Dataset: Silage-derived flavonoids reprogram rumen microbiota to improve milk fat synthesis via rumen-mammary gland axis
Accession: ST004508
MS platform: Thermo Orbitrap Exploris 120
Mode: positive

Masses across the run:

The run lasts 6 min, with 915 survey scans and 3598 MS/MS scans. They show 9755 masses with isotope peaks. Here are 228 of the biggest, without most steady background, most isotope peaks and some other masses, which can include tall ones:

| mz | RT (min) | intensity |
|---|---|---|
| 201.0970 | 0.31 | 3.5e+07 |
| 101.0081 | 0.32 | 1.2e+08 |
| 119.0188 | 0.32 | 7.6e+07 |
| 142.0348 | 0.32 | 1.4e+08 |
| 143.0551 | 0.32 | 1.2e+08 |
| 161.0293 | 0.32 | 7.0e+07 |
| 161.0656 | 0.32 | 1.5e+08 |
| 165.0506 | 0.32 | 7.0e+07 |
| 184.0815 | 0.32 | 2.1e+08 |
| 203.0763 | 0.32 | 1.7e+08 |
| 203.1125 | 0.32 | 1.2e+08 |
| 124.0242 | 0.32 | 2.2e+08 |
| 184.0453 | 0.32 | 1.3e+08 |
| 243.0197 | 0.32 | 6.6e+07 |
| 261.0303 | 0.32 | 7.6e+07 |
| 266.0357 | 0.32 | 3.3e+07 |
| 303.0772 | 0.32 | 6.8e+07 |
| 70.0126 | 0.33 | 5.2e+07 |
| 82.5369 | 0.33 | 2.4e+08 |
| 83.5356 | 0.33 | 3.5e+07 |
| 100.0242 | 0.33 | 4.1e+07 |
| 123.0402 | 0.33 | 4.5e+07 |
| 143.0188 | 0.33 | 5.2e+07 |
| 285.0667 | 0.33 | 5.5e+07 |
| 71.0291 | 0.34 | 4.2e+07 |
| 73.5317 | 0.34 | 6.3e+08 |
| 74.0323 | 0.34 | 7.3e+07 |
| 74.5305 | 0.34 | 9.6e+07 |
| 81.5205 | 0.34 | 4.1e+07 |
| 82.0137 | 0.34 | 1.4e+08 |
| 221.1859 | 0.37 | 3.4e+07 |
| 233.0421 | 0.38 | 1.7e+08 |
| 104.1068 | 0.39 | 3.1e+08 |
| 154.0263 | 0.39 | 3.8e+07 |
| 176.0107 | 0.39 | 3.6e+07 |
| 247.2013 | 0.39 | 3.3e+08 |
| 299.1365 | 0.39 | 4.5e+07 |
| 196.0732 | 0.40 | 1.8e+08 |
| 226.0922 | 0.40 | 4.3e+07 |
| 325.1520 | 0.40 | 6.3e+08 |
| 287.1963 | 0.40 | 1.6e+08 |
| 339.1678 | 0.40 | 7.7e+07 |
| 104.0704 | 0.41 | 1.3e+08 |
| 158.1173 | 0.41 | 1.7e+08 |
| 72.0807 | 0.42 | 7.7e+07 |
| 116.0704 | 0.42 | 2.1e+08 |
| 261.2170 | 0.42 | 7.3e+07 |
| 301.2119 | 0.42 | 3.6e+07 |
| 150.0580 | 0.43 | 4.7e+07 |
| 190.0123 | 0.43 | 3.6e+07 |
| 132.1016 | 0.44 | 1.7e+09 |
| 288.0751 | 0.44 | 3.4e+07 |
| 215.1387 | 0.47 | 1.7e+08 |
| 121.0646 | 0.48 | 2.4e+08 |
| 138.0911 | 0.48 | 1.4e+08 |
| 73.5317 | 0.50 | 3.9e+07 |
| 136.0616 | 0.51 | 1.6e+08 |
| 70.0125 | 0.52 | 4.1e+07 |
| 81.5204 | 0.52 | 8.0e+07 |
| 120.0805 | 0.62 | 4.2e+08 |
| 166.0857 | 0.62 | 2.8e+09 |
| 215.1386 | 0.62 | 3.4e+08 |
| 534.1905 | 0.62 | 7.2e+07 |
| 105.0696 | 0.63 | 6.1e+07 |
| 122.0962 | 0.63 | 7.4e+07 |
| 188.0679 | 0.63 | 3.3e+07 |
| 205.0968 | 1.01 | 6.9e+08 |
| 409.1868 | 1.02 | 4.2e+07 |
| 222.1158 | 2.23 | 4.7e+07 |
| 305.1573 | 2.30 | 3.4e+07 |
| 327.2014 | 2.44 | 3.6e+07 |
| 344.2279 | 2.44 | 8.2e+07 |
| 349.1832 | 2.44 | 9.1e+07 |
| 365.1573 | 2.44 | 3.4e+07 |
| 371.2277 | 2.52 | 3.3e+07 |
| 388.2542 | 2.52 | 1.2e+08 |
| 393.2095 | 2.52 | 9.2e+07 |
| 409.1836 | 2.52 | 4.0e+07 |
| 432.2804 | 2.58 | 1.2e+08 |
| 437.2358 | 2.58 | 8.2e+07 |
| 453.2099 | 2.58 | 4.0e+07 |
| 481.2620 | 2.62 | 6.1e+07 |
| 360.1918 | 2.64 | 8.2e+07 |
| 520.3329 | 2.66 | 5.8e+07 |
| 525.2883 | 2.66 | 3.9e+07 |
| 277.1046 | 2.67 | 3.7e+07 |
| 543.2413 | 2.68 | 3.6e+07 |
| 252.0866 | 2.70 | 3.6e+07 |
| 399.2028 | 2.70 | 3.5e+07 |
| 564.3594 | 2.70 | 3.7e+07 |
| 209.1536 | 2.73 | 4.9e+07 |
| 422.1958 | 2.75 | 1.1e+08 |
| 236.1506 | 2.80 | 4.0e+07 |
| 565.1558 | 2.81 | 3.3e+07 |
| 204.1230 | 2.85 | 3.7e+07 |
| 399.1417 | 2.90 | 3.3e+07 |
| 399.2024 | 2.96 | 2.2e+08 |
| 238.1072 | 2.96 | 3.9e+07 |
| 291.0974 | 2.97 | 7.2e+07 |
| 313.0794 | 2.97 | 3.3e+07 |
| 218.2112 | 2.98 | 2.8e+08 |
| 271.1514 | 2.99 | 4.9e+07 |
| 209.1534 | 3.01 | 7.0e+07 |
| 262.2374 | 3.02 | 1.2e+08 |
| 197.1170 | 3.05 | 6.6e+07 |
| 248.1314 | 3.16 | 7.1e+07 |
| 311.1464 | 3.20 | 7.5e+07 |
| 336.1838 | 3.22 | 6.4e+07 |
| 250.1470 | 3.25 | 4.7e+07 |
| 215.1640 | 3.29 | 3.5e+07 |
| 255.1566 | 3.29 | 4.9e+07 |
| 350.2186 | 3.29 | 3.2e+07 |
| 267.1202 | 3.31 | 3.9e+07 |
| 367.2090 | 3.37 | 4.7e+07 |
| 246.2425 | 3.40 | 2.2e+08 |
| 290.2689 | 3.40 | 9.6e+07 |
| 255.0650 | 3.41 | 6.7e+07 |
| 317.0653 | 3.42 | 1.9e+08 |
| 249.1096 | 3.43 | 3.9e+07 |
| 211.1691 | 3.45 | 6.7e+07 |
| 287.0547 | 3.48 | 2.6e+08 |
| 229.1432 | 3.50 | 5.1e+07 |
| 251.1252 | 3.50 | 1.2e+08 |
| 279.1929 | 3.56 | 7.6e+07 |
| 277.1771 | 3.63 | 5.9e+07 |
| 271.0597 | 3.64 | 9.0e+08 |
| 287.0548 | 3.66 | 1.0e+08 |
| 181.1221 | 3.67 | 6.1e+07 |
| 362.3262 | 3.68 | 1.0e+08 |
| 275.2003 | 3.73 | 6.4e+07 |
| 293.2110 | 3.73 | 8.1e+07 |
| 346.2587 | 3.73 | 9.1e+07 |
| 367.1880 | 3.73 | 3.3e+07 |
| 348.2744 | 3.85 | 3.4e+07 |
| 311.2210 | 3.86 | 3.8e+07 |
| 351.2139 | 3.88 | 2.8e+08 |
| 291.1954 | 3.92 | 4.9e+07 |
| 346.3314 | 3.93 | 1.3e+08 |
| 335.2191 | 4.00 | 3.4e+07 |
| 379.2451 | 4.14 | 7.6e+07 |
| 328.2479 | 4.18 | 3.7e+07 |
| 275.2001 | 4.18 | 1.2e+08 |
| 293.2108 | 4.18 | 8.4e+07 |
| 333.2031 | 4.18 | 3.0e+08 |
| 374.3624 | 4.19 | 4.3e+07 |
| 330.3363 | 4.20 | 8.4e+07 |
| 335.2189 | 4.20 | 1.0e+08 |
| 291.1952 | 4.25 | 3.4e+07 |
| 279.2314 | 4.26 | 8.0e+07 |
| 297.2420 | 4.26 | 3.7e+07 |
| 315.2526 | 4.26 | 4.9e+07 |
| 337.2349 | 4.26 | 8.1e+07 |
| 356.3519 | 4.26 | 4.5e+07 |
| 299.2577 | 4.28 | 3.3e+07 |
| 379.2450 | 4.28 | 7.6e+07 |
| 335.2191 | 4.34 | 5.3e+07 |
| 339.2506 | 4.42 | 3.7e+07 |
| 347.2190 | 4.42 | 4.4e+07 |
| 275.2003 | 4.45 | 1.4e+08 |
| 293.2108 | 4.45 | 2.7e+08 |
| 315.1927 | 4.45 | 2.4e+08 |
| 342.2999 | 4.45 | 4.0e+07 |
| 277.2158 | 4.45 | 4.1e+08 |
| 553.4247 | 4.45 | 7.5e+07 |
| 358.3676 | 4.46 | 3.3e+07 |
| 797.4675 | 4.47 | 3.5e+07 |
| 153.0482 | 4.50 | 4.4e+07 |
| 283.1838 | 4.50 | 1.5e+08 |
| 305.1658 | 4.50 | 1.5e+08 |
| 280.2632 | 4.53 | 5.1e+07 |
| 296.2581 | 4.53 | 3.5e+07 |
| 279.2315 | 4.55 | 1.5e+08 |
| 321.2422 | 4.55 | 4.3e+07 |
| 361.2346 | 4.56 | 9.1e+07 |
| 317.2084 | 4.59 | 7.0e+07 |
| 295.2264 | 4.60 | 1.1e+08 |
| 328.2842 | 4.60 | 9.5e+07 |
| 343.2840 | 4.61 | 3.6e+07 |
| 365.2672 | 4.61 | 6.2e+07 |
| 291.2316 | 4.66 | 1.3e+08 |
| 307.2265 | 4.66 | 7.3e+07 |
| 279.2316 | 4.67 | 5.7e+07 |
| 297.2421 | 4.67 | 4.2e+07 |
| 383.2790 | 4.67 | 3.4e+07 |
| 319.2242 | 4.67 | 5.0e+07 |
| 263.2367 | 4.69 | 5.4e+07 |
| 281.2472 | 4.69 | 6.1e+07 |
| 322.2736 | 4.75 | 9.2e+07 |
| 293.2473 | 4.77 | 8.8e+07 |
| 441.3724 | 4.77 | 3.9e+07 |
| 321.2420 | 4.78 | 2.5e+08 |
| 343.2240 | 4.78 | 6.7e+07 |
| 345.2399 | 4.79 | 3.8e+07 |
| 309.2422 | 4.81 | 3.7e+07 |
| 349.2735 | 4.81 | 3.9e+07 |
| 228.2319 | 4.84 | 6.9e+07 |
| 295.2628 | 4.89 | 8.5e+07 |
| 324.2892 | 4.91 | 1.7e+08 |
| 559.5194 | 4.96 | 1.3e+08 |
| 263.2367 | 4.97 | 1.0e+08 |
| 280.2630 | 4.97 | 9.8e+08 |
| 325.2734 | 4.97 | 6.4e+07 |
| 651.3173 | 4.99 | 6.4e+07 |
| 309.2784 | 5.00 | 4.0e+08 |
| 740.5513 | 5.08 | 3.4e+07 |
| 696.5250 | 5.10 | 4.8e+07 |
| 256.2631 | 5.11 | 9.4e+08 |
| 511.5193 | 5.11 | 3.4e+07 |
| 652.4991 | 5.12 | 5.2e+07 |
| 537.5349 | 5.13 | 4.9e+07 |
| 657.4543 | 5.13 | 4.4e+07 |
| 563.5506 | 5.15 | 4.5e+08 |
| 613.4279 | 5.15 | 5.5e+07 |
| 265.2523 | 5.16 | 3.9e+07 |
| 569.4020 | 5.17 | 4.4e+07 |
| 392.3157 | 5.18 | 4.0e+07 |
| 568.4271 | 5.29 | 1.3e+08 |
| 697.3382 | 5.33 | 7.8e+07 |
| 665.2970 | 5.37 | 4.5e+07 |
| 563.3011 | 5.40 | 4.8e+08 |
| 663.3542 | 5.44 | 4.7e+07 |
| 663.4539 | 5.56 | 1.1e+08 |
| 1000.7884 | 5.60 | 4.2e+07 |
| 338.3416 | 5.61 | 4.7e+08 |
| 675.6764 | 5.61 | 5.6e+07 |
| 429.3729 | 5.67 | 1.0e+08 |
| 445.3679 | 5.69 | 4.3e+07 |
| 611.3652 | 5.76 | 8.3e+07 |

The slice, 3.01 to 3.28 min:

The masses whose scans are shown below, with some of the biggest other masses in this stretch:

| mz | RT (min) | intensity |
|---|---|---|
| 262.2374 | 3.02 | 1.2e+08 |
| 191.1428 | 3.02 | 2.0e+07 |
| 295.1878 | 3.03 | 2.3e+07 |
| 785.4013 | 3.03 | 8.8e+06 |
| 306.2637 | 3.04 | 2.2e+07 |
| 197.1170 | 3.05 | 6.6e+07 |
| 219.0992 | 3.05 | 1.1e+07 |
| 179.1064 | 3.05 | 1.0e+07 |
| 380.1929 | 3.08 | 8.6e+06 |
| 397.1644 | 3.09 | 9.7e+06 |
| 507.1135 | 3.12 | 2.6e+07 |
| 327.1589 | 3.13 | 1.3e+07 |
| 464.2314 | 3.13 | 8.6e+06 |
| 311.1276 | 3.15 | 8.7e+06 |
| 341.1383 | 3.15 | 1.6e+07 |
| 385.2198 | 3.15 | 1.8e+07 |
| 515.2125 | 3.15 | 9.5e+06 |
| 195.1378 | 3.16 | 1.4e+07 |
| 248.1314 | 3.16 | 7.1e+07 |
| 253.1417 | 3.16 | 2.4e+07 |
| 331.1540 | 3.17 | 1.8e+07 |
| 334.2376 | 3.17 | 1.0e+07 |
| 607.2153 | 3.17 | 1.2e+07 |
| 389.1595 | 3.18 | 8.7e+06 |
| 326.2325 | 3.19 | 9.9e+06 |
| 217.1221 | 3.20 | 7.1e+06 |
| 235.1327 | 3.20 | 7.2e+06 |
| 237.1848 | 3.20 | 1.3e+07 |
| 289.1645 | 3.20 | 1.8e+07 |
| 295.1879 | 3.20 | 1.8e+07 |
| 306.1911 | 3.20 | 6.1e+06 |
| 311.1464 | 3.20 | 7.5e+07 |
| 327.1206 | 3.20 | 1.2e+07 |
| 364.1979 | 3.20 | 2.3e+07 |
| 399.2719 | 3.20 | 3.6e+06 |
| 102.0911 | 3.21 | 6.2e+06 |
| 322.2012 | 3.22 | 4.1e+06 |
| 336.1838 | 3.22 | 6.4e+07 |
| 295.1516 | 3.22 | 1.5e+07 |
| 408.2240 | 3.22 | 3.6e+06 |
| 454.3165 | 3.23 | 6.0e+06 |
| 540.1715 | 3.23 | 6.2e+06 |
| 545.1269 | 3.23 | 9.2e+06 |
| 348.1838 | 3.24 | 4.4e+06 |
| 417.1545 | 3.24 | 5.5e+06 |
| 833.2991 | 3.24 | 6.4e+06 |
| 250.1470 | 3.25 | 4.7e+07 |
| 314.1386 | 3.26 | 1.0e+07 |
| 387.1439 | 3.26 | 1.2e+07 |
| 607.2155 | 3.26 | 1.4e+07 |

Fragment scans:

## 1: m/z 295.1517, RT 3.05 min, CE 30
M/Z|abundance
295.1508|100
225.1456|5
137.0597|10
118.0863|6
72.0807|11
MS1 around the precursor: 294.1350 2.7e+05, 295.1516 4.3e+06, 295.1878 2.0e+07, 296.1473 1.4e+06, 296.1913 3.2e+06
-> Ion formula C14H24NaO5+; adduct and structure open. Another ion of the same compound would help confirm this. The spectrum may be mixed.

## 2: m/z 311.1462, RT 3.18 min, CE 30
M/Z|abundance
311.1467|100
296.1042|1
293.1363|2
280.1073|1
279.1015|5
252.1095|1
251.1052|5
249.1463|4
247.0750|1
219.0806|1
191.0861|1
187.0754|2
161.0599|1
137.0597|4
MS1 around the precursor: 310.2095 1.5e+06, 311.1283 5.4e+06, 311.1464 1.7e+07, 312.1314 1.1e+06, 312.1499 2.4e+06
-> Ion C14H24NaO6+, likely [M+Na]+ of C14H24O6; structure open.

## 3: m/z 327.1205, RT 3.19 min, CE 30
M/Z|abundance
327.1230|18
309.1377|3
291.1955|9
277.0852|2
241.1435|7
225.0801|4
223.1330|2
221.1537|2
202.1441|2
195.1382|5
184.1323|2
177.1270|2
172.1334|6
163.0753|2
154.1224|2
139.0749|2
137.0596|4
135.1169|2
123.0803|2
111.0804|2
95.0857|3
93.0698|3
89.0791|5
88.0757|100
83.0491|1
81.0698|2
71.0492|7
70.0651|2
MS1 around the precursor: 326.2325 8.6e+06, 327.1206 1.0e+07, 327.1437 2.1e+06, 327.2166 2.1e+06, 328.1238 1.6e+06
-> Elutes with scan 2, and together they fit one molecule, C14H24O6, as [M+Na]+ there and [M+K]+ here. The ion is then C14H24KO6+.

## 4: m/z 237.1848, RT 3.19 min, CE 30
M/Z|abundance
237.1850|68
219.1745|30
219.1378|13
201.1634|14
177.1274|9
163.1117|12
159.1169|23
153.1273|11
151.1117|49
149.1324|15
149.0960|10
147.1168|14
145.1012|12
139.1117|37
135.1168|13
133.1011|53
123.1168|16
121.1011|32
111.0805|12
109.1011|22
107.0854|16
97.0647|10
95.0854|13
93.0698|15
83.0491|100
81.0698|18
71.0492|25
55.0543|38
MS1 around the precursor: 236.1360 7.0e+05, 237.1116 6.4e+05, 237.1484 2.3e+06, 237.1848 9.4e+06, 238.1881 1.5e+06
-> Ion formula C15H25O2+; adduct and structure open. Confidence 1.00.
Annotated peaks: m/z 237.1850 C15H25O2+ precursor; m/z 219.1745 C15H23O+ loss of H2O; m/z 201.1634 C15H21+ loss of 2 H2O; m/z 177.1274 C12H17O+ loss of C3H8O; m/z 163.1117 C11H15O+ loss of C4H10O; m/z 159.1169 C12H15+; m/z 153.1273 C10H17O+ loss of C5H8O; m/z 151.1117 C10H15O+ loss of C5H10O; m/z 149.1324 C11H17+ loss of C4H8O2; m/z 149.0960 C10H13O+ loss of C5H12O; m/z 147.1168 C11H15+ loss of C4H10O2; m/z 139.1117 C9H15O+ loss of C6H10O; m/z 135.1168 C10H15+; m/z 133.1011 C10H13+; m/z 123.1168 C9H15+; m/z 121.1011 C9H13+; m/z 111.0805 C7H11O+; m/z 109.1011 C8H13+; m/z 107.0854 C8H11+; m/z 97.0647 C6H9O+; m/z 95.0854 C7H11+; m/z 93.0698 C7H9+; m/z 83.0491 C5H7O+; m/z 81.0698 C6H9+; m/z 71.0492 C4H7O+; m/z 55.0543 C4H7+

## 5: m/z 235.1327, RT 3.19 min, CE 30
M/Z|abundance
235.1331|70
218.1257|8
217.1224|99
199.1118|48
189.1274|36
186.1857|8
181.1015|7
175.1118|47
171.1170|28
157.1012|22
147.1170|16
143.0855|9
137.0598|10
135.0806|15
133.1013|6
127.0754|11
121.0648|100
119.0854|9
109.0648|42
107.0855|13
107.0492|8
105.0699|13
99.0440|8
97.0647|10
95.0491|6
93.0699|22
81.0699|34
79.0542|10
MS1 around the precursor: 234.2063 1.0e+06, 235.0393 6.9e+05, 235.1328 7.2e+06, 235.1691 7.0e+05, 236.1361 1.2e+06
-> Ion formula C14H19O3+; adduct and structure open. Confidence 1.00.
Annotated peaks: m/z 235.1331 C14H19O3+ precursor; m/z 217.1224 C14H17O2+ loss of H2O; m/z 199.1118 C14H15O+ loss of 2 H2O; m/z 189.1274 C13H17O+ loss of CH2O2; m/z 181.1015 C14H13+ loss of 3 H2O; m/z 175.1118 C12H15O+ loss of C2H4O2; m/z 171.1170 C13H15+ loss of CH2O2 + H2O; m/z 157.1012 C12H13+ loss of C2H6O3; m/z 147.1170 C11H15+ loss of C3H4O3; m/z 143.0855 C11H11+ loss of C3H8O3; m/z 137.0598 C8H9O2+ loss of C6H10O; m/z 135.0806 C9H11O+; m/z 133.1013 C10H13+; m/z 127.0754 C7H11O2+; m/z 121.0648 C8H9O+; m/z 119.0854 C9H11+; m/z 109.0648 C7H9O+; m/z 107.0855 C8H11+; m/z 107.0492 C7H7O+; m/z 105.0699 C8H9+; m/z 99.0440 C5H7O2+; m/z 97.0647 C6H9O+; m/z 95.0491 C6H7O+; m/z 93.0699 C7H9+; m/z 81.0699 C6H9+; m/z 79.0542 C6H7+

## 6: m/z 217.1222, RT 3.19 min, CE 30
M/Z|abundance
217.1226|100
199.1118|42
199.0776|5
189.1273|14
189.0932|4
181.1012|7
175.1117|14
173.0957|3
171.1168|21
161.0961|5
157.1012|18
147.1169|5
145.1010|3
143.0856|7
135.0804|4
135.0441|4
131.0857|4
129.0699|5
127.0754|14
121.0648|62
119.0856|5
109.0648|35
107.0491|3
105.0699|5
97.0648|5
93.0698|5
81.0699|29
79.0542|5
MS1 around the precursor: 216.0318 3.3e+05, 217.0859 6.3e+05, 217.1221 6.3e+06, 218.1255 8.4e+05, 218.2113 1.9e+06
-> Comes out with scan 5, which has this ion among its fragments, so it may be a piece broken off in the ion source. Going by this scan only: Ion formula C14H17O2+; adduct and structure open. Confidence 0.99.
Annotated peaks: m/z 217.1226 C14H17O2+ precursor; m/z 199.1118 C14H15O+ loss of H2O; m/z 189.1273 C13H17O+ loss of CO; m/z 181.1012 C14H13+ loss of 2 H2O; m/z 175.1117 C12H15O+ loss of C2H2O; m/z 173.0957 C12H13O+ loss of C2H4O; m/z 171.1168 C13H15+ loss of CH2O2; m/z 161.0961 C11H13O+ loss of C3H4O; m/z 157.1012 C12H13+ loss of C2H4O2; m/z 147.1169 C11H15+ loss of C3H2O2; m/z 145.1010 C11H13+ loss of C3H4O2; m/z 143.0856 C11H11+ loss of C3H6O2; m/z 135.0804 C9H11O+ loss of C5H6O; m/z 135.0441 C8H7O2+ loss of C6H10; m/z 131.0857 C10H11+ loss of C4H6O2; m/z 129.0699 C10H9+ loss of C4H8O2; m/z 127.0754 C7H11O2+ loss of C7H6; m/z 121.0648 C8H9O+ loss of C6H8O; m/z 119.0856 C9H11+ loss of C5H6O2; m/z 109.0648 C7H9O+; m/z 107.0491 C7H7O+; m/z 105.0699 C8H9+; m/z 97.0648 C6H9O+; m/z 93.0698 C7H9+; m/z 81.0699 C6H9+; m/z 79.0542 C6H7+

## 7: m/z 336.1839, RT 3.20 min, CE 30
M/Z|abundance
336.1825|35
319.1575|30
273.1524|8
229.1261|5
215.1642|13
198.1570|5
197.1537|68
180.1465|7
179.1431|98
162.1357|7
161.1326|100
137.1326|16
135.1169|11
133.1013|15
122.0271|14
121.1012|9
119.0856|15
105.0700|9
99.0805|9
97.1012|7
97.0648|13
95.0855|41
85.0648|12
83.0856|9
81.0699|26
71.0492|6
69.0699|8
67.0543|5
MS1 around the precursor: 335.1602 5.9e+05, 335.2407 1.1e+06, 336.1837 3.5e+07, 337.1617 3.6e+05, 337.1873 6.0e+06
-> Ion C15H30NO5S+, likely [M+H]+ of C15H29NO5S; structure open. Confidence 0.98.
Annotated peaks: m/z 336.1825 C15H30NO5S+ precursor; m/z 319.1575 C15H27O5S+ loss of NH3; m/z 273.1524 C14H25O3S+ loss of CH5NO2; m/z 229.1261 C12H21O2S+; m/z 215.1642 C12H23O3+; m/z 197.1537 C12H21O2+; m/z 179.1431 C12H19O+; m/z 161.1326 C12H17+; m/z 137.1326 C10H17+; m/z 135.1169 C10H15+; m/z 133.1013 C10H13+; m/z 122.0271 C3H8NO2S+; m/z 121.1012 C9H13+; m/z 119.0856 C9H11+; m/z 105.0700 C8H9+; m/z 99.0805 C6H11O+; m/z 97.1012 C7H13+; m/z 97.0648 C6H9O+; m/z 95.0855 C7H11+; m/z 85.0648 C5H9O+; m/z 83.0856 C6H11+; m/z 81.0699 C6H9+; m/z 71.0492 C4H7O+; m/z 69.0699 C5H9+; m/z 67.0543 C5H7+

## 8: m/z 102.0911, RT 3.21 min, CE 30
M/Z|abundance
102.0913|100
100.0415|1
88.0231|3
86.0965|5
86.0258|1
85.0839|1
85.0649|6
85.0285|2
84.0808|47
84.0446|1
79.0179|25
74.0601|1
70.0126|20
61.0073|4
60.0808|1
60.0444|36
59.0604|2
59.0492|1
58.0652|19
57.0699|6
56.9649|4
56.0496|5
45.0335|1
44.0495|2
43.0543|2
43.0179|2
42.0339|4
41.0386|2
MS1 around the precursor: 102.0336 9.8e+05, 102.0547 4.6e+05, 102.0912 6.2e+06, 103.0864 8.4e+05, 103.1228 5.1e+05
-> Ion formula C5H12NO+; adduct and structure open. Confidence 0.98.
Annotated peaks: m/z 102.0913 C5H12NO+ precursor; m/z 85.0649 C5H9O+ loss of NH3; m/z 84.0808 C5H10N+ loss of H2O; m/z 60.0444 C2H6NO+ loss of C3H6; m/z 58.0652 C3H8N+ loss of C2H4O; m/z 57.0699 C4H9+ loss of CH3NO; m/z 56.0496 C3H6N+ loss of C2H6O; m/z 43.0543 C3H7+ loss of C2H5NO; m/z 42.0339 C2H4N+ loss of C3H8O; m/z 41.0386 C3H5+ loss of C2H7NO

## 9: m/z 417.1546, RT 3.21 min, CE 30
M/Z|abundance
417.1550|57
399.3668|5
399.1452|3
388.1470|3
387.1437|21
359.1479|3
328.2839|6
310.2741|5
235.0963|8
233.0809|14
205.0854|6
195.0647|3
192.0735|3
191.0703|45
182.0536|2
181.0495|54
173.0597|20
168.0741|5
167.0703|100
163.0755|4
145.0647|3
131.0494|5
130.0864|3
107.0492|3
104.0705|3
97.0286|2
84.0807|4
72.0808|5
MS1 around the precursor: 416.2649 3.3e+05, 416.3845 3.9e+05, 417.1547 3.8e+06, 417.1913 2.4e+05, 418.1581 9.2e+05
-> Ion formula C22H25O8+; adduct and structure open. Confidence 1.00. Likely class: Furanoid lignans.
Annotated peaks: m/z 417.1550 C22H25O8+ precursor; m/z 387.1437 C21H23O7+ loss of CH2O; m/z 235.0963 C13H15O4+; m/z 233.0809 C13H13O4+; m/z 205.0854 C12H13O3+; m/z 191.0703 C11H11O3+; m/z 181.0495 C9H9O4+; m/z 173.0597 C11H9O2+; m/z 167.0703 C9H11O3+; m/z 131.0494 C9H7O+

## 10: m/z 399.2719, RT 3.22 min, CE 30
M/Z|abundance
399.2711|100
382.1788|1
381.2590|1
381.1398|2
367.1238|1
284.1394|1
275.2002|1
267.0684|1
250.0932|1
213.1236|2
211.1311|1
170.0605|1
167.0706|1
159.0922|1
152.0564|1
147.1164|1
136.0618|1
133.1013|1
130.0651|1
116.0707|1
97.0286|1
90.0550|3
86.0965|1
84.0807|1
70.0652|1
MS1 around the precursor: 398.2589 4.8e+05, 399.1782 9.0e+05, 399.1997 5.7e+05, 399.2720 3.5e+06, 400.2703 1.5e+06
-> Low-mass fragments fit 167.0706 C9H11O3+, 159.0922 C10H11N2+, 147.1164 C11H15+, 136.0618 C5H6N5+, 133.1013 C10H13+, 130.0651 C9H8N+, 116.0707 C5H10NO2+, 97.0286 C5H5O2+, 90.0550 C3H8NO2+, 86.0965 C5H12N+, 84.0807 C5H10N+, 70.0652 C4H8N+.

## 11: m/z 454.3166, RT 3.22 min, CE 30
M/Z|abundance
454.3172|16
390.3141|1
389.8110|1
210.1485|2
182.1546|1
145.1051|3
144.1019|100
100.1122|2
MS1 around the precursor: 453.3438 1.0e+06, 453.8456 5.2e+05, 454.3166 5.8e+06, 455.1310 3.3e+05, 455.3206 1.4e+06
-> Formula candidates: C25H44NO6+, score 0.84. Low-mass fragments fit 144.1019 C7H14NO2+.

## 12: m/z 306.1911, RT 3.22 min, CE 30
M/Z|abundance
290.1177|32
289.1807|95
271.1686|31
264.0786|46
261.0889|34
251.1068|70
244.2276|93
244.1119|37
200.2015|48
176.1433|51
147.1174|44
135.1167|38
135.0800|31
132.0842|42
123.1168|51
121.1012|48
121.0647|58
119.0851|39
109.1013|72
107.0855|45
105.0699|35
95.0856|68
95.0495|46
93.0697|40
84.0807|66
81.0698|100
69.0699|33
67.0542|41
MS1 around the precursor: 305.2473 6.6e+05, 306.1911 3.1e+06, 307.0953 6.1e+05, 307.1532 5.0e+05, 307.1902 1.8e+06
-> Comes out with scan 2, and together they fit one molecule, C14H24O6, as [M+Na]+ there and [M+NH4]+ here. The ion is then C14H28NO6+.
Annotated peaks: m/z 200.2015 C12H26NO+; m/z 176.1433 C12H18N+; m/z 147.1174 C11H15+; m/z 135.1167 C10H15+; m/z 135.0800 C9H11O+; m/z 123.1168 C9H15+; m/z 121.1012 C9H13+; m/z 121.0647 C8H9O+; m/z 119.0851 C9H11+; m/z 109.1013 C8H13+; m/z 107.0855 C8H11+; m/z 105.0699 C8H9+; m/z 95.0856 C7H11+; m/z 95.0495 C6H7O+; m/z 93.0697 C7H9+; m/z 81.0698 C6H9+; m/z 69.0699 C5H9+; m/z 67.0542 C5H7+

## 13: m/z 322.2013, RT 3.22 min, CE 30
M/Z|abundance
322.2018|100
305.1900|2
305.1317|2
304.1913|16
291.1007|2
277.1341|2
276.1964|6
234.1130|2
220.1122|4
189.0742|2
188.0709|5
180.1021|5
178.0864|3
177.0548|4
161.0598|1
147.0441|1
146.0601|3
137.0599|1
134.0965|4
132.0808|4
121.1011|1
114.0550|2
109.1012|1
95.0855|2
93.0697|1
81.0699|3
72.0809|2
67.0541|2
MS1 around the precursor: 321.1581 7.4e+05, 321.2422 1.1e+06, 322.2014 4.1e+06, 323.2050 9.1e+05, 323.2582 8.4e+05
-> Ion formula C18H28NO4+; adduct and structure open. Confidence 0.96.
Annotated peaks: m/z 322.2018 C18H28NO4+ precursor; m/z 304.1913 C18H26NO3+ loss of H2O; m/z 276.1964 C17H26NO2+ loss of CH2O2; m/z 234.1130 C13H16NO3+ loss of C5H12O; m/z 220.1122 C16H14N+; m/z 180.1021 C10H14NO2+; m/z 178.0864 C10H12NO2+; m/z 177.0548 C10H9O3+; m/z 161.0598 C10H9O2+; m/z 147.0441 C9H7O2+; m/z 146.0601 C9H8NO+; m/z 137.0599 C8H9O2+; m/z 134.0965 C9H12N+; m/z 132.0808 C9H10N+; m/z 121.1011 C9H13+; m/z 114.0550 C5H8NO2+; m/z 109.1012 C8H13+; m/z 95.0855 C7H11+; m/z 93.0697 C7H9+; m/z 81.0699 C6H9+; m/z 72.0809 C4H10N+; m/z 67.0541 C5H7+

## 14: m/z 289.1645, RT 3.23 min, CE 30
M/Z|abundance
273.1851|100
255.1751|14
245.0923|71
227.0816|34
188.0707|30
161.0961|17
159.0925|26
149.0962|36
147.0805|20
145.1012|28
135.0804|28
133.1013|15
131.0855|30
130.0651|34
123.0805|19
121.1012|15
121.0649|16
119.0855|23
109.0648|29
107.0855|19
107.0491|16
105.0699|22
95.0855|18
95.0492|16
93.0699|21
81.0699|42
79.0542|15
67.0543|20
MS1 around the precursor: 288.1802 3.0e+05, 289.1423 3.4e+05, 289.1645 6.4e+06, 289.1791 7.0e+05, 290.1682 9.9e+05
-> Elutes with scan 2, and together they fit one molecule, C14H24O6, as [M+Na]+ there and [M+H]+ here. So this ion is probably C14H25O6+.
Annotated peaks: m/z 161.0961 C11H13O+; m/z 149.0962 C10H13O+; m/z 147.0805 C10H11O+; m/z 145.1012 C11H13+; m/z 135.0804 C9H11O+; m/z 133.1013 C10H13+; m/z 131.0855 C10H11+; m/z 123.0805 C8H11O+; m/z 121.1012 C9H13+; m/z 121.0649 C8H9O+; m/z 119.0855 C9H11+; m/z 109.0648 C7H9O+; m/z 107.0855 C8H11+; m/z 107.0491 C7H7O+; m/z 105.0699 C8H9+; m/z 95.0855 C7H11+; m/z 95.0492 C6H7O+; m/z 93.0699 C7H9+; m/z 81.0699 C6H9+; m/z 79.0542 C6H7+; m/z 67.0543 C5H7+
Candidates for C14H24O6 [M+H]+, with the chance of each: 3,10-dihydroxy-4,9-dimethyldodec-6-enedioic acid, CC(CC=CCC(C)C(O)CC(=O)O)C(O)CC(=O)O (27%); other (73%)

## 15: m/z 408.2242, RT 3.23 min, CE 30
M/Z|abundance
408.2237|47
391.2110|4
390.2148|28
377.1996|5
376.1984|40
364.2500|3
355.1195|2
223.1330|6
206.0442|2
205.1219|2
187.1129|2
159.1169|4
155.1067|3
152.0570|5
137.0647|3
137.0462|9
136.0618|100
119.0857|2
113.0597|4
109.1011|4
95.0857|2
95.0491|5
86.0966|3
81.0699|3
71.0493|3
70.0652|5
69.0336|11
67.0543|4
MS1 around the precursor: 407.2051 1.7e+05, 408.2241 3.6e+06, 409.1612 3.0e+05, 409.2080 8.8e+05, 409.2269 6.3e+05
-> Tentative composition C19H30N5O5+. Confidence 0.53.
Annotated peaks: m/z 408.2237 C19H30N5O5+ precursor; m/z 390.2148 C19H28N5O4+ loss of H2O; m/z 376.1984 C18H26N5O4+ loss of CH4O; m/z 223.1330 C13H19O3+; m/z 152.0570 C5H6N5O+; m/z 137.0462 C5H5N4O+; m/z 136.0618 C5H6N5+; m/z 109.1011 C8H13+; m/z 95.0491 C6H7O+; m/z 70.0652 C4H8N+; m/z 69.0336 C4H5O+

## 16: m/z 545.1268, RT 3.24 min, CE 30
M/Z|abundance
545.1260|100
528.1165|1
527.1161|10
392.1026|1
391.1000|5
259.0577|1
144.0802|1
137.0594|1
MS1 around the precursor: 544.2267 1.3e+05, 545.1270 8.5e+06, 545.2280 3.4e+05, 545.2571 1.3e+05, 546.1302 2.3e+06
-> Ion C24H26NaO13+, likely [M+Na]+ of C24H26O13; structure open. Confidence 0.84.
Annotated peaks: m/z 545.1260 C24H26NaO13+ precursor; m/z 527.1161 C24H24NaO12+ loss of H2O; m/z 391.1000 C17H20NaO9+; m/z 259.0577 C12H12NaO5+; m/z 137.0594 C8H9O2+
Candidates for C24H26O13 [M+Na]+, with the chance of each: O=C(OCC1(O)COC(OC2C(Oc3ccc(O)c(C(=O)O)c3)OCC(O)C2O)C1O)c1ccccc1 (in silico) (14%); other (86%)

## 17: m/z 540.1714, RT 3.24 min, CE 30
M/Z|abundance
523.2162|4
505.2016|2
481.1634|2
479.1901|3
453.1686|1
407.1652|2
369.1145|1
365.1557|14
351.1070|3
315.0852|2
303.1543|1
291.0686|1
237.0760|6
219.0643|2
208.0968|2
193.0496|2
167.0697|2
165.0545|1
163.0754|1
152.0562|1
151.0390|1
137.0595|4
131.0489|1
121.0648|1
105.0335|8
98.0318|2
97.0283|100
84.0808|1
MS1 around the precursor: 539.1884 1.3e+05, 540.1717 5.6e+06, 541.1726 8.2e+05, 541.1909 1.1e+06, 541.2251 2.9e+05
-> Comes out with scan 16, and the two masses fit one molecule, C24H26O13, as [M+Na]+ there and [M+NH4]+ here. The ion is then C24H30NO13+.
Annotated peaks: m/z 237.0760 C12H13O5+; m/z 137.0595 C8H9O2+; m/z 105.0335 C7H5O+; m/z 97.0283 C5H5O2+
Candidates for C24H26O13 [M+NH4]+, with the chance of each: O=C(OCC1(O)COC(OC2C(Oc3ccc(O)c(C(=O)O)c3)OCC(O)C2O)C1O)c1ccccc1 (in silico) (23%); other (77%)

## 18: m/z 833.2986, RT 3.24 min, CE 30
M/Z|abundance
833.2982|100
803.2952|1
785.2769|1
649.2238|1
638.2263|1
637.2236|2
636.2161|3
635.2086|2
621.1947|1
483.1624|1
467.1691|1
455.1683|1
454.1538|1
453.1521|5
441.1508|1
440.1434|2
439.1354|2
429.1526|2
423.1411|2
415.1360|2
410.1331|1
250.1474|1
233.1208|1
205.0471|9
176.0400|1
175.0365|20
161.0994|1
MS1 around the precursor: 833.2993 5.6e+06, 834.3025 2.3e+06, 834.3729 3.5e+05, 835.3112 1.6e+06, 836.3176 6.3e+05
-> Ion C42H50NaO16+, likely [M+Na]+ of C42H50O16; structure open. Confidence 0.79.
Annotated peaks: m/z 833.2982 C42H50NaO16+ precursor; m/z 637.2236 C32H38NaO12+; m/z 636.2161 C32H37NaO12+•; m/z 635.2086 C32H36NaO12+; m/z 483.1624 C24H28NaO9+; m/z 453.1521 C23H26NaO8+; m/z 439.1354 C22H24NaO8+; m/z 423.1411 C22H24NaO7+; m/z 415.1360 C20H24NaO8+; m/z 205.0471 C9H10NaO4+; m/z 175.0365 C8H8NaO3+
Candidates for C42H50O16 [M+Na]+, with the chance of each: COc1cc(C(O)C(CO)Oc2c(OC)cc(C3OCC4C(c5cc(OC)c(OC(CO)C(O)c6ccc(O)c(OC)c6)c(OC)c5)OCC34)cc2OC)ccc1O (22%); COc1cc(C(O)C(CO)Oc2ccc(C(O)C(CO)Oc3c(OC)cc(C4OCC5C(c6cc(OC)c(O)c(OC)c6)OCC45)cc3OC)cc2OC)ccc1O (6%); COc1cc(C(O)C(CO)Oc2c(OC)cc(C(O)C(CO)Oc3c(OC)cc(C4Oc5c(OC)cc(C=CCO)cc5C4CO)cc3OC)cc2OC)ccc1O (5%); COc1cc(C(O)C(CO)Oc2c(OC)cc(C3OCC4C(c5cc(OC)c(OC(CO)C(O)c6cccc(O)c6OC)c(OC)c5)OCC34)cc2OC)ccc1O (4%); other (63%)

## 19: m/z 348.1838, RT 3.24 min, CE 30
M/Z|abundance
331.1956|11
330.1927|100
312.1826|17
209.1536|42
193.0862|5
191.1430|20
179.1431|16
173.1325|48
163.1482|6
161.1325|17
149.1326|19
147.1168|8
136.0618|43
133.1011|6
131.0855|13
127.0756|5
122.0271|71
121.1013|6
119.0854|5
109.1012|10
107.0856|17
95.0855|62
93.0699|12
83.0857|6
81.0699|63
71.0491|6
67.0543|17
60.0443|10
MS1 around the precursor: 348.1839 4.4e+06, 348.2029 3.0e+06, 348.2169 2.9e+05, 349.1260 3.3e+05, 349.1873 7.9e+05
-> Low-mass fragments fit 173.1325 C13H17+, 163.1482 C12H19+, 161.1325 C12H17+, 149.1326 C11H17+, 147.1168 C11H15+, 136.0618 C5H6N5+, 133.1011 C10H13+, 131.0855 C10H11+, 121.1013 C9H13+, 109.1012 C8H13+, 107.0856 C8H11+, 95.0855 C7H11+, 93.0699 C7H9+, 83.0857 C6H11+, 81.0699 C6H9+, 71.0491 C4H7O+, 67.0543 C5H7+, 60.0443 C2H6NO+.

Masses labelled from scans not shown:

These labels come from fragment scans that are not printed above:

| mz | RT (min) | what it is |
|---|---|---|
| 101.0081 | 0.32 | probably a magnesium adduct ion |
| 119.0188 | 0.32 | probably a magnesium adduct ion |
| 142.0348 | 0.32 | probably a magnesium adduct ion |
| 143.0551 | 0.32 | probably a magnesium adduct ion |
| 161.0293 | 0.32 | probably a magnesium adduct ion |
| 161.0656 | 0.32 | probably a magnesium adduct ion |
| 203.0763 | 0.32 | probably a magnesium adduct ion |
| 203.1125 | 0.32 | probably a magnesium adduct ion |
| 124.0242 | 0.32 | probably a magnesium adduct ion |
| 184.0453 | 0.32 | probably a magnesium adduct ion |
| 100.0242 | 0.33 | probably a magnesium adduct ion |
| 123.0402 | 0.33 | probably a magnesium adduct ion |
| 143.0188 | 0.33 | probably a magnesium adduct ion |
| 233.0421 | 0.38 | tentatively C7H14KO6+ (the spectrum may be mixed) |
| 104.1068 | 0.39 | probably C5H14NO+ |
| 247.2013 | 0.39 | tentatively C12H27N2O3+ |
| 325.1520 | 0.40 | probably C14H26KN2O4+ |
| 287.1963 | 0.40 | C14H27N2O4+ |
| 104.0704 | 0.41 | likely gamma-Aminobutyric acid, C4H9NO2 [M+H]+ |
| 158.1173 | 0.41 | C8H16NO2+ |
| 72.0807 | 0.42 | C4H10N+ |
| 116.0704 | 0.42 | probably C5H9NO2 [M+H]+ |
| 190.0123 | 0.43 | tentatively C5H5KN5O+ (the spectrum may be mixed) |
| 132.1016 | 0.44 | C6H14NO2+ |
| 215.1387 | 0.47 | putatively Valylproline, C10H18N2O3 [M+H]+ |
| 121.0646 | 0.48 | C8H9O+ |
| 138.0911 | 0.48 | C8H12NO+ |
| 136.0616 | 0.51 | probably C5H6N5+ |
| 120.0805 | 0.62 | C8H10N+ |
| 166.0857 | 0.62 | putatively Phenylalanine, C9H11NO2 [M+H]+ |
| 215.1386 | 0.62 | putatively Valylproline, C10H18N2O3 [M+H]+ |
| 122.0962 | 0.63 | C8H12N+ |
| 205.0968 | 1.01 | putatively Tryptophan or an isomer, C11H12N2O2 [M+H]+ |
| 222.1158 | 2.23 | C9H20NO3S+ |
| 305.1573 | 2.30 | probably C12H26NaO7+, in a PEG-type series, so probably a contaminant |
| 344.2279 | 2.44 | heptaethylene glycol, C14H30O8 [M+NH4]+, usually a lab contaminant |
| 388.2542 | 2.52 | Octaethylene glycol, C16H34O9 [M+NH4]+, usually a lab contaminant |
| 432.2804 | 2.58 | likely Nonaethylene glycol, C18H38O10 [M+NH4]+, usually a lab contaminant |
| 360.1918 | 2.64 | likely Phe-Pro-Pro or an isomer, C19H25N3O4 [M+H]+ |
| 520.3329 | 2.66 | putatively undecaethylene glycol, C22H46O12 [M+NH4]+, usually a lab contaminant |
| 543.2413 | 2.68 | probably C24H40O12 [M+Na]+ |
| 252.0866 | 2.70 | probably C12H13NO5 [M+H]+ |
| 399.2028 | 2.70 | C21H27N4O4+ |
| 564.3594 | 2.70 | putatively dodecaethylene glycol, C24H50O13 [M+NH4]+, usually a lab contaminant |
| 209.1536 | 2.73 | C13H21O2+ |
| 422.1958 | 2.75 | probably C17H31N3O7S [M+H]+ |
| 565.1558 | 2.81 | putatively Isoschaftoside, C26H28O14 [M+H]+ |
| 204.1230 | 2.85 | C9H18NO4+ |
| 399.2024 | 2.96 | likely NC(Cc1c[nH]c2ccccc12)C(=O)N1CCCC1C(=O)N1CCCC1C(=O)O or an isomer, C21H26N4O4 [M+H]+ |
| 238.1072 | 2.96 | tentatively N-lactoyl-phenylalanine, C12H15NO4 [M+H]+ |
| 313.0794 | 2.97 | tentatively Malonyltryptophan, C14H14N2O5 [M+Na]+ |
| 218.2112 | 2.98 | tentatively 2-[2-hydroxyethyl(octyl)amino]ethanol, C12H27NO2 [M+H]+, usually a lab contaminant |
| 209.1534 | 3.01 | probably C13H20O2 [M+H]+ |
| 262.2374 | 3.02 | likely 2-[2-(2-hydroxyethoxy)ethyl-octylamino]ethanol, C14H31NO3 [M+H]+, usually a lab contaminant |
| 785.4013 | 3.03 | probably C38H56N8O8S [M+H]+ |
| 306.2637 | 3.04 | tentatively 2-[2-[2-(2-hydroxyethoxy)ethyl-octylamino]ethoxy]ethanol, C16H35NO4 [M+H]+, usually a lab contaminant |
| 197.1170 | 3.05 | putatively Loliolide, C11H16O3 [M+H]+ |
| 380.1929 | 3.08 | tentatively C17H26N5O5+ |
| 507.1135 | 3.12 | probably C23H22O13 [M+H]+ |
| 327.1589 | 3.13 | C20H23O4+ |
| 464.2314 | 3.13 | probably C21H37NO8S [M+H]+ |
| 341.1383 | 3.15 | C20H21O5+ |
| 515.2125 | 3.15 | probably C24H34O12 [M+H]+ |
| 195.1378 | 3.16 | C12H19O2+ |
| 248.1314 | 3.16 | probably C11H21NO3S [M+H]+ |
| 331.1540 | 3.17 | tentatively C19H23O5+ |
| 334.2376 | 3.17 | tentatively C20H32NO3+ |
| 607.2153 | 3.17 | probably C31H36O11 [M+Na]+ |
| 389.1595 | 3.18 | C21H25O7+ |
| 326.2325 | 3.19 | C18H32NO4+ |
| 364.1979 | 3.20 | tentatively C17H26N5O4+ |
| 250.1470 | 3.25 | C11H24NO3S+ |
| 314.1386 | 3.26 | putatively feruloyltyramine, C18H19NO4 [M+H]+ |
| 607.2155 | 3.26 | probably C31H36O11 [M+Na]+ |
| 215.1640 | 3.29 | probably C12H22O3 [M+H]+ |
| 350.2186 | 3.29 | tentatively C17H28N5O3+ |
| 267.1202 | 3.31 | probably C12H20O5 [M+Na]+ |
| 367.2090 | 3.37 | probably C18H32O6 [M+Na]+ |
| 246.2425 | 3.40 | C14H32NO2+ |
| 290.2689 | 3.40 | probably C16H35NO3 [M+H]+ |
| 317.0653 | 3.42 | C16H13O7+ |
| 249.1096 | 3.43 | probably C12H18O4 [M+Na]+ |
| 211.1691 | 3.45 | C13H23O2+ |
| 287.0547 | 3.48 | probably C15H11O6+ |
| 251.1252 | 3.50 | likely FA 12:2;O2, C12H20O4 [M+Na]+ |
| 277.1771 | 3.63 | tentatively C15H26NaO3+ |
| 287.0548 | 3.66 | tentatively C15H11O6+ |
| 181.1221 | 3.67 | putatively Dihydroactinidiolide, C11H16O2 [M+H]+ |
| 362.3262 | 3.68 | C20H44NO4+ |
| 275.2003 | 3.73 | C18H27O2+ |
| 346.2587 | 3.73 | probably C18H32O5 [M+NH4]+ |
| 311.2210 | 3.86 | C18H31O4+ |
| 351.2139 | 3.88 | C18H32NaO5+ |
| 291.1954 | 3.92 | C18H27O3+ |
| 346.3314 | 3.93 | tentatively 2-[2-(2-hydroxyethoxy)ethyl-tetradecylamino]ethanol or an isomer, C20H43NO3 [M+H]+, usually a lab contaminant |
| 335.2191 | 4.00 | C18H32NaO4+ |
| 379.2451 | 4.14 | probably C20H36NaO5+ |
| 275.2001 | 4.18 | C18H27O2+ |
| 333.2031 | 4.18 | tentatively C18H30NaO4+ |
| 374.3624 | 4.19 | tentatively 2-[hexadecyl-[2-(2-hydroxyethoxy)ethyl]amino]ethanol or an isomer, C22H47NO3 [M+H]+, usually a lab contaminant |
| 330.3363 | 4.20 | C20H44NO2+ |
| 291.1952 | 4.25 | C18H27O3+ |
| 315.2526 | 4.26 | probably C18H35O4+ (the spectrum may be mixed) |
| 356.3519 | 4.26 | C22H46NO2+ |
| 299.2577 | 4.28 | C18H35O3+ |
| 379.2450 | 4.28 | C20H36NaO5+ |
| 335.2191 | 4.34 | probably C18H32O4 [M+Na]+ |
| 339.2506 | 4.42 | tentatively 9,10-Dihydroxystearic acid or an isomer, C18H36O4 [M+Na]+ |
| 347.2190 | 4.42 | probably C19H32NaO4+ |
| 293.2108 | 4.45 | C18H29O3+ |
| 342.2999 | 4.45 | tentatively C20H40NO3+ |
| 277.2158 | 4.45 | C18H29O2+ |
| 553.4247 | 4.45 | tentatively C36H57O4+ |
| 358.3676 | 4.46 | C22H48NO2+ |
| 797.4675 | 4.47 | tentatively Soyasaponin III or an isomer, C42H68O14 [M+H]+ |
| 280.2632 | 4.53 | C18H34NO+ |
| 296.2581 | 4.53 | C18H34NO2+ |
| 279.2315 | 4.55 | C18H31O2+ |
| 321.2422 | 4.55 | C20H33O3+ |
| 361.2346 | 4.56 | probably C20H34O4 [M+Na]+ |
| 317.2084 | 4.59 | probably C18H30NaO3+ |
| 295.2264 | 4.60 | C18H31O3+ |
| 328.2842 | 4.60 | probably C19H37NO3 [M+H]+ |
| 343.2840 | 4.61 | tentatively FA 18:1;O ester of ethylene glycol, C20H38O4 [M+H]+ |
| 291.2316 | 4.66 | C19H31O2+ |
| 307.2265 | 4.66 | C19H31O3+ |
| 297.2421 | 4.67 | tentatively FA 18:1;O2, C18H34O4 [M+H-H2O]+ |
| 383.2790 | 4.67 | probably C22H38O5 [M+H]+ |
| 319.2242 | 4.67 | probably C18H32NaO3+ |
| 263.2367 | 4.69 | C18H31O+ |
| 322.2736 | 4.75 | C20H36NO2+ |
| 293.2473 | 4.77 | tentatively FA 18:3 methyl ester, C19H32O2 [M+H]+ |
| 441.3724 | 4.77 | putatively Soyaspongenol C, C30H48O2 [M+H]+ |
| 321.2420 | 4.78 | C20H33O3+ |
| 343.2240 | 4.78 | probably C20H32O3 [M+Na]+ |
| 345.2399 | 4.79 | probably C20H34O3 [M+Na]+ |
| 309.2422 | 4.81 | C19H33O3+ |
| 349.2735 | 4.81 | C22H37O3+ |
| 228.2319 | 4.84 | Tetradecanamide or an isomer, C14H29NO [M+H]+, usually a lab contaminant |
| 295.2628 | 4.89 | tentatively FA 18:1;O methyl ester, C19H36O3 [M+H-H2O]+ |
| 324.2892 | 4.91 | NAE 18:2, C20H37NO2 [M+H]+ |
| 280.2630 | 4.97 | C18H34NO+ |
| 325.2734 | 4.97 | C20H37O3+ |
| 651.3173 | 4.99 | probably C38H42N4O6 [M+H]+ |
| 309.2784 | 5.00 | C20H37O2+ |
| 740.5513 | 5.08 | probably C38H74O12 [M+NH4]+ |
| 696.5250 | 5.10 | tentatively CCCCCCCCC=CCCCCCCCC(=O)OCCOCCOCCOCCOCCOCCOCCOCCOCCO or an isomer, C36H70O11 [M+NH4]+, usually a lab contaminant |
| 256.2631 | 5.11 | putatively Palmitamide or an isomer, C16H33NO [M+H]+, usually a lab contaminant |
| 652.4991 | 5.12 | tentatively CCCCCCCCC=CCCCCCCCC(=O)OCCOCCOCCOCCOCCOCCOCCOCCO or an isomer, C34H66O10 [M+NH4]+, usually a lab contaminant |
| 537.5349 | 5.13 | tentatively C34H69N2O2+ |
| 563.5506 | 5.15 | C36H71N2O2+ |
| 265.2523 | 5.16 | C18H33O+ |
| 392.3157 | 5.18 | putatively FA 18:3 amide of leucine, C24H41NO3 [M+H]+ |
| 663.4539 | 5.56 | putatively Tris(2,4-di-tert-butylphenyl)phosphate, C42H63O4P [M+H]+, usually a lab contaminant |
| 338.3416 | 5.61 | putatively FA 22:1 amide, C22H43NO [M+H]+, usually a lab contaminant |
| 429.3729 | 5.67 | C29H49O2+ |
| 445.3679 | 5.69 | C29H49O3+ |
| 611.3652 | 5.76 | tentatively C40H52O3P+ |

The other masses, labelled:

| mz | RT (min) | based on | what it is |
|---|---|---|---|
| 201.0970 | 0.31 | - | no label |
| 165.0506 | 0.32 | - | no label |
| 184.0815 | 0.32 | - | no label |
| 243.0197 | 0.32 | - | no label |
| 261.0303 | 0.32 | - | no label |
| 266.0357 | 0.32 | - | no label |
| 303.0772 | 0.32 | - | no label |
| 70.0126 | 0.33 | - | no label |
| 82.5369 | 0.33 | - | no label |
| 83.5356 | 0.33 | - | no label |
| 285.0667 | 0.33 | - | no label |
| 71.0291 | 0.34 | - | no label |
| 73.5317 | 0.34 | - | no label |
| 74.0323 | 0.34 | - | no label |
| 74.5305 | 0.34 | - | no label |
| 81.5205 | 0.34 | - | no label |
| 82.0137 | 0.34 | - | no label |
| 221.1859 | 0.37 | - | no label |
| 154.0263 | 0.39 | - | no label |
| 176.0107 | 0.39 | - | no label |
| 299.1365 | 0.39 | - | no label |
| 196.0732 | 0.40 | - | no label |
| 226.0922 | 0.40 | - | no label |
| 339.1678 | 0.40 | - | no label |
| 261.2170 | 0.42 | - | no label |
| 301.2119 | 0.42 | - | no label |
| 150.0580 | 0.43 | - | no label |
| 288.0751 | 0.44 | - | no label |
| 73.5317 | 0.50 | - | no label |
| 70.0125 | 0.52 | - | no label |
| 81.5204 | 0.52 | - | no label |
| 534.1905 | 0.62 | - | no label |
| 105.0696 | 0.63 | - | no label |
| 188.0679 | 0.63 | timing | probably [M+Na]+ of the molecule that gives 166.0857 (putatively Phenylalanine) |
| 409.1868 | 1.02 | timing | probably [2M+H]+ of the molecule that gives 205.0968 (putatively Tryptophan or an isomer) |
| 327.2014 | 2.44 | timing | probably [M+H]+ of the molecule that gives 344.2279 (heptaethylene glycol), usually a lab contaminant |
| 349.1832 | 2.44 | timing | probably [M+Na]+ of the molecule that gives 344.2279 (heptaethylene glycol), usually a lab contaminant |
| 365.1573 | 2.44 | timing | probably [M+K]+ of the molecule that gives 344.2279 (heptaethylene glycol), usually a lab contaminant |
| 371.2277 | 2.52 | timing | probably [M+H]+ of the molecule that gives 388.2542 (Octaethylene glycol), usually a lab contaminant |
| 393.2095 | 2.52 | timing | probably [M+Na]+ of the molecule that gives 388.2542 (Octaethylene glycol), usually a lab contaminant |
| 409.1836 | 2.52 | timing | probably [M+K]+ of the molecule that gives 388.2542 (Octaethylene glycol), usually a lab contaminant |
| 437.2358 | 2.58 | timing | probably [M+Na]+ of the molecule that gives 432.2804 (likely Nonaethylene glycol), usually a lab contaminant |
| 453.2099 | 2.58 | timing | probably [M+K]+ of the molecule that gives 432.2804 (likely Nonaethylene glycol), usually a lab contaminant |
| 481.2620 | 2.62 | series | likely an ethoxylated polymer, one of a series with steps of C2H4O |
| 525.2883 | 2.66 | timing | probably [M+Na]+ of the molecule that gives 520.3329 (putatively undecaethylene glycol), usually a lab contaminant |
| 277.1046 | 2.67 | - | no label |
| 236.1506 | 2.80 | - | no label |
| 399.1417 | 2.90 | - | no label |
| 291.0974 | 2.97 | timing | probably [M+H]+ of the molecule that gives 313.0794 (tentatively Malonyltryptophan) |
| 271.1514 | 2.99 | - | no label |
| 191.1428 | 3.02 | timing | probably [M+H-H2O]+ of the molecule that gives 209.1534 (C13H20O2) |
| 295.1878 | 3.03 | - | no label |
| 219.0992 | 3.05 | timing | probably [M+Na]+ of the molecule that gives 197.1170 (putatively Loliolide) |
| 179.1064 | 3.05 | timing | probably [M+H-H2O]+ of the molecule that gives 197.1170 (putatively Loliolide) |
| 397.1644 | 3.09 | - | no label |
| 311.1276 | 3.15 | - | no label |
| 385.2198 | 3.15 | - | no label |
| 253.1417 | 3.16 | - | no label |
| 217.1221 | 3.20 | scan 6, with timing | C14H17O2+, probably an in-source fragment of the molecule that gives 235.1327 (C14H19O3+) |
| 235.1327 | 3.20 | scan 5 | C14H19O3+ |
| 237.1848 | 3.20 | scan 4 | C15H25O2+ |
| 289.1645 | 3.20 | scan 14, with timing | probably [M+H]+ of the molecule that gives 311.1464 (C14H24O6) |
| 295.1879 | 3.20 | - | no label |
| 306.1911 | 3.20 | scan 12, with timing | probably [M+NH4]+ of the molecule that gives 311.1464 (C14H24O6) |
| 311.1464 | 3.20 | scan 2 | probably C14H24O6 [M+Na]+ |
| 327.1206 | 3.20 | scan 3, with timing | probably [M+K]+ of the molecule that gives 311.1464 (C14H24O6) |
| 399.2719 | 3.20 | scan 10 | no label |
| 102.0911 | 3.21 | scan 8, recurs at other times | C5H12NO+ (perhaps background, or a peak's tail) |
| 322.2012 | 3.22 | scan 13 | C18H28NO4+ |
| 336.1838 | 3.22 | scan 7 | probably C15H29NO5S [M+H]+ |
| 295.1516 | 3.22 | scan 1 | probably C14H24NaO5+ (the spectrum may be mixed) |
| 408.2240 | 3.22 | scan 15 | tentatively C19H30N5O5+ |
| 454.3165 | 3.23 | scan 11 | no label |
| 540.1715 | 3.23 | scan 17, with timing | probably [M+NH4]+ of the molecule that gives 545.1269 (C24H26O13) |
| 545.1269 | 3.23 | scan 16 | probably C24H26O13 [M+Na]+ |
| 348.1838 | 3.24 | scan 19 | no label |
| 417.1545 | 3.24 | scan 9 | C22H25O8+ |
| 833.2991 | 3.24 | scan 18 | probably C42H50O16 [M+Na]+ |
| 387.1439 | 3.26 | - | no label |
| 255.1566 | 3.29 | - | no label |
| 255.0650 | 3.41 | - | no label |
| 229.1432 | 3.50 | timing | probably [M+H]+ of the molecule that gives 251.1252 (likely FA 12:2;O2) |
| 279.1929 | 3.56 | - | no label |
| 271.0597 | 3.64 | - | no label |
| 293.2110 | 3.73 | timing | probably [M+H-2H2O]+ of the molecule that gives 346.2587 (C18H32O5) |
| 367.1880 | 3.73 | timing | probably [M+K]+ of the molecule that gives 346.2587 (C18H32O5) |
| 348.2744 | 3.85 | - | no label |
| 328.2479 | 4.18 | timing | probably [M+NH4]+ of the molecule that gives 333.2031 (tentatively C18H30O4) |
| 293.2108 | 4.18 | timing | probably [M+H-H2O]+ of the molecule that gives 333.2031 (tentatively C18H30O4) |
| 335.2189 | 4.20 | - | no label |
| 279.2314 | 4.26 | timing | probably [M+H-2H2O]+ of the molecule that gives 315.2526 (C18H34O4) |
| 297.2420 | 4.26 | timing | probably [M+H-H2O]+ of the molecule that gives 315.2526 (C18H34O4) |
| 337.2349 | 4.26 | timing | probably [M+Na]+ of the molecule that gives 315.2526 (C18H34O4) |
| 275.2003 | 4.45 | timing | probably [M+H-H2O]+ of the molecule that gives 293.2108 (C18H28O3) |
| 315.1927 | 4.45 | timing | probably [M+Na]+ of the molecule that gives 293.2108 (C18H28O3) |
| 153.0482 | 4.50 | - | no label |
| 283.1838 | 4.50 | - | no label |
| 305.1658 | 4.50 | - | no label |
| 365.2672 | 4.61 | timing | probably [M+Na]+ of the molecule that gives 343.2840 (tentatively FA 18:1;O ester of ethylene glycol) |
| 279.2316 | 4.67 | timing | probably [M+H-2H2O]+ of the molecule that gives 297.2421 (tentatively FA 18:1;O2) |
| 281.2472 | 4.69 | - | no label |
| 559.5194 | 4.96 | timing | probably [2M+H]+ of the molecule that gives 280.2630 (C18H33NO) |
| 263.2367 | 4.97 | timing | probably [M+H-NH3]+ of the molecule that gives 280.2630 (C18H33NO) |
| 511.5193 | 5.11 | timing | probably [2M+H]+ of the molecule that gives 256.2631 (putatively Palmitamide or an isomer), usually a lab contaminant |
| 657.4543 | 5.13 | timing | probably [M+Na]+ of the molecule that gives 652.4991 (C34H66O10), usually a lab contaminant |
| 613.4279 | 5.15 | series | likely an ethoxylated polymer, one of a series with steps of C2H4O |
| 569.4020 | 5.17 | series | likely an ethoxylated polymer, one of a series with steps of C2H4O |
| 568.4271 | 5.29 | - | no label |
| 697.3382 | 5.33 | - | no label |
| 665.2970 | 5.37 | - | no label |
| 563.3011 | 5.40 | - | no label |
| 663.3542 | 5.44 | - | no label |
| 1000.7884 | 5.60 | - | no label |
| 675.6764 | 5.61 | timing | probably [2M+H]+ of the molecule that gives 338.3416 (putatively FA 22:1 amide), usually a lab contaminant |

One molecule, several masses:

- At 0.62 min, 2 masses probably come from one molecule, putatively Phenylalanine (C9H11NO2): 166.0857 [M+H]+ and 188.0679 [M+Na]+.
- At 1.01 min, 2 masses probably come from one molecule, putatively Tryptophan or an isomer (C11H12N2O2): 205.0968 [M+H]+ and 409.1868 [2M+H]+.
- At 2.44 min, 4 masses probably come from one molecule, heptaethylene glycol (C14H30O8), usually a lab contaminant: 344.2279 [M+NH4]+, 327.2014 [M+H]+, 349.1832 [M+Na]+ and 365.1573 [M+K]+.
- At 2.52 min, 4 masses probably come from one molecule, Octaethylene glycol (C16H34O9), usually a lab contaminant: 388.2542 [M+NH4]+, 371.2277 [M+H]+, 393.2095 [M+Na]+ and 409.1836 [M+K]+.
- At 2.58 min, 3 masses probably come from one molecule, likely Nonaethylene glycol (C18H38O10), usually a lab contaminant: 432.2804 [M+NH4]+, 437.2358 [M+Na]+ and 453.2099 [M+K]+.
- At 2.66 min, 2 masses probably come from one molecule, putatively undecaethylene glycol (C22H46O12), usually a lab contaminant: 520.3329 [M+NH4]+ and 525.2883 [M+Na]+.
- At 2.97 min, 2 masses probably come from one molecule, tentatively Malonyltryptophan (C14H14N2O5): 313.0794 [M+Na]+ and 291.0974 [M+H]+.
- At 3.01 min, 2 masses probably come from one molecule, C13H20O2: 209.1534 [M+H]+ and 191.1428 [M+H-H2O]+.
- At 3.05 min, 3 masses probably come from one molecule, putatively Loliolide (C11H16O3): 197.1170 [M+H]+, 219.0992 [M+Na]+ and 179.1064 [M+H-H2O]+.
- At 3.20 min, 4 masses probably come from one molecule, C14H24O6: 311.1464 [M+Na]+, 289.1645 [M+H]+, 306.1911 [M+NH4]+ and 327.1206 [M+K]+.
- At 3.23 min, 2 masses probably come from one molecule, C24H26O13: 545.1269 [M+Na]+ and 540.1715 [M+NH4]+.
- At 3.50 min, 2 masses probably come from one molecule, likely FA 12:2;O2 (C12H20O4): 251.1252 [M+Na]+ and 229.1432 [M+H]+.
- At 3.73 min, 3 masses probably come from one molecule, C18H32O5: 346.2587 [M+NH4]+, 367.1880 [M+K]+ and 293.2110 [M+H-2H2O]+.
- At 4.18 min, 3 masses probably come from one molecule, C18H30O4: 333.2031 [M+Na]+, 328.2479 [M+NH4]+ and 293.2108 [M+H-H2O]+.
- At 4.26 min, 4 masses probably come from one molecule, C18H34O4: 315.2526 [M+H]+, 337.2349 [M+Na]+, 297.2420 [M+H-H2O]+ and 279.2314 [M+H-2H2O]+.
- At 4.45 min, 3 masses probably come from one molecule, C18H28O3: 293.2108 [M+H]+, 315.1927 [M+Na]+ and 275.2003 [M+H-H2O]+.
- At 4.61 min, 2 masses probably come from one molecule, tentatively FA 18:1;O ester of ethylene glycol (C20H38O4): 343.2840 [M+H]+ and 365.2672 [M+Na]+.
- At 4.67 min, 2 masses probably come from one molecule, tentatively FA 18:1;O2 (C18H34O4): 297.2421 [M+H-H2O]+ and 279.2316 [M+H-2H2O]+.
- At 4.97 min, 3 masses probably come from one molecule, C18H33NO: 280.2630 [M+H]+, 559.5194 [2M+H]+ and 263.2367 [M+H-NH3]+.
- At 5.11 min, 2 masses probably come from one molecule, putatively Palmitamide or an isomer (C16H33NO), usually a lab contaminant: 256.2631 [M+H]+ and 511.5193 [2M+H]+.
- At 5.12 min, 2 masses probably come from one molecule, tentatively CCCCCCCCC=CCCCCCCCC(=O)OCCOCCOCCOCCOCCOCCOCCOCCO or an isomer (C34H66O10), usually a lab contaminant: 652.4991 [M+NH4]+ and 657.4543 [M+Na]+.
- At 5.61 min, 2 masses probably come from one molecule, putatively FA 22:1 amide (C22H43NO), usually a lab contaminant: 338.3416 [M+H]+ and 675.6764 [2M+H]+.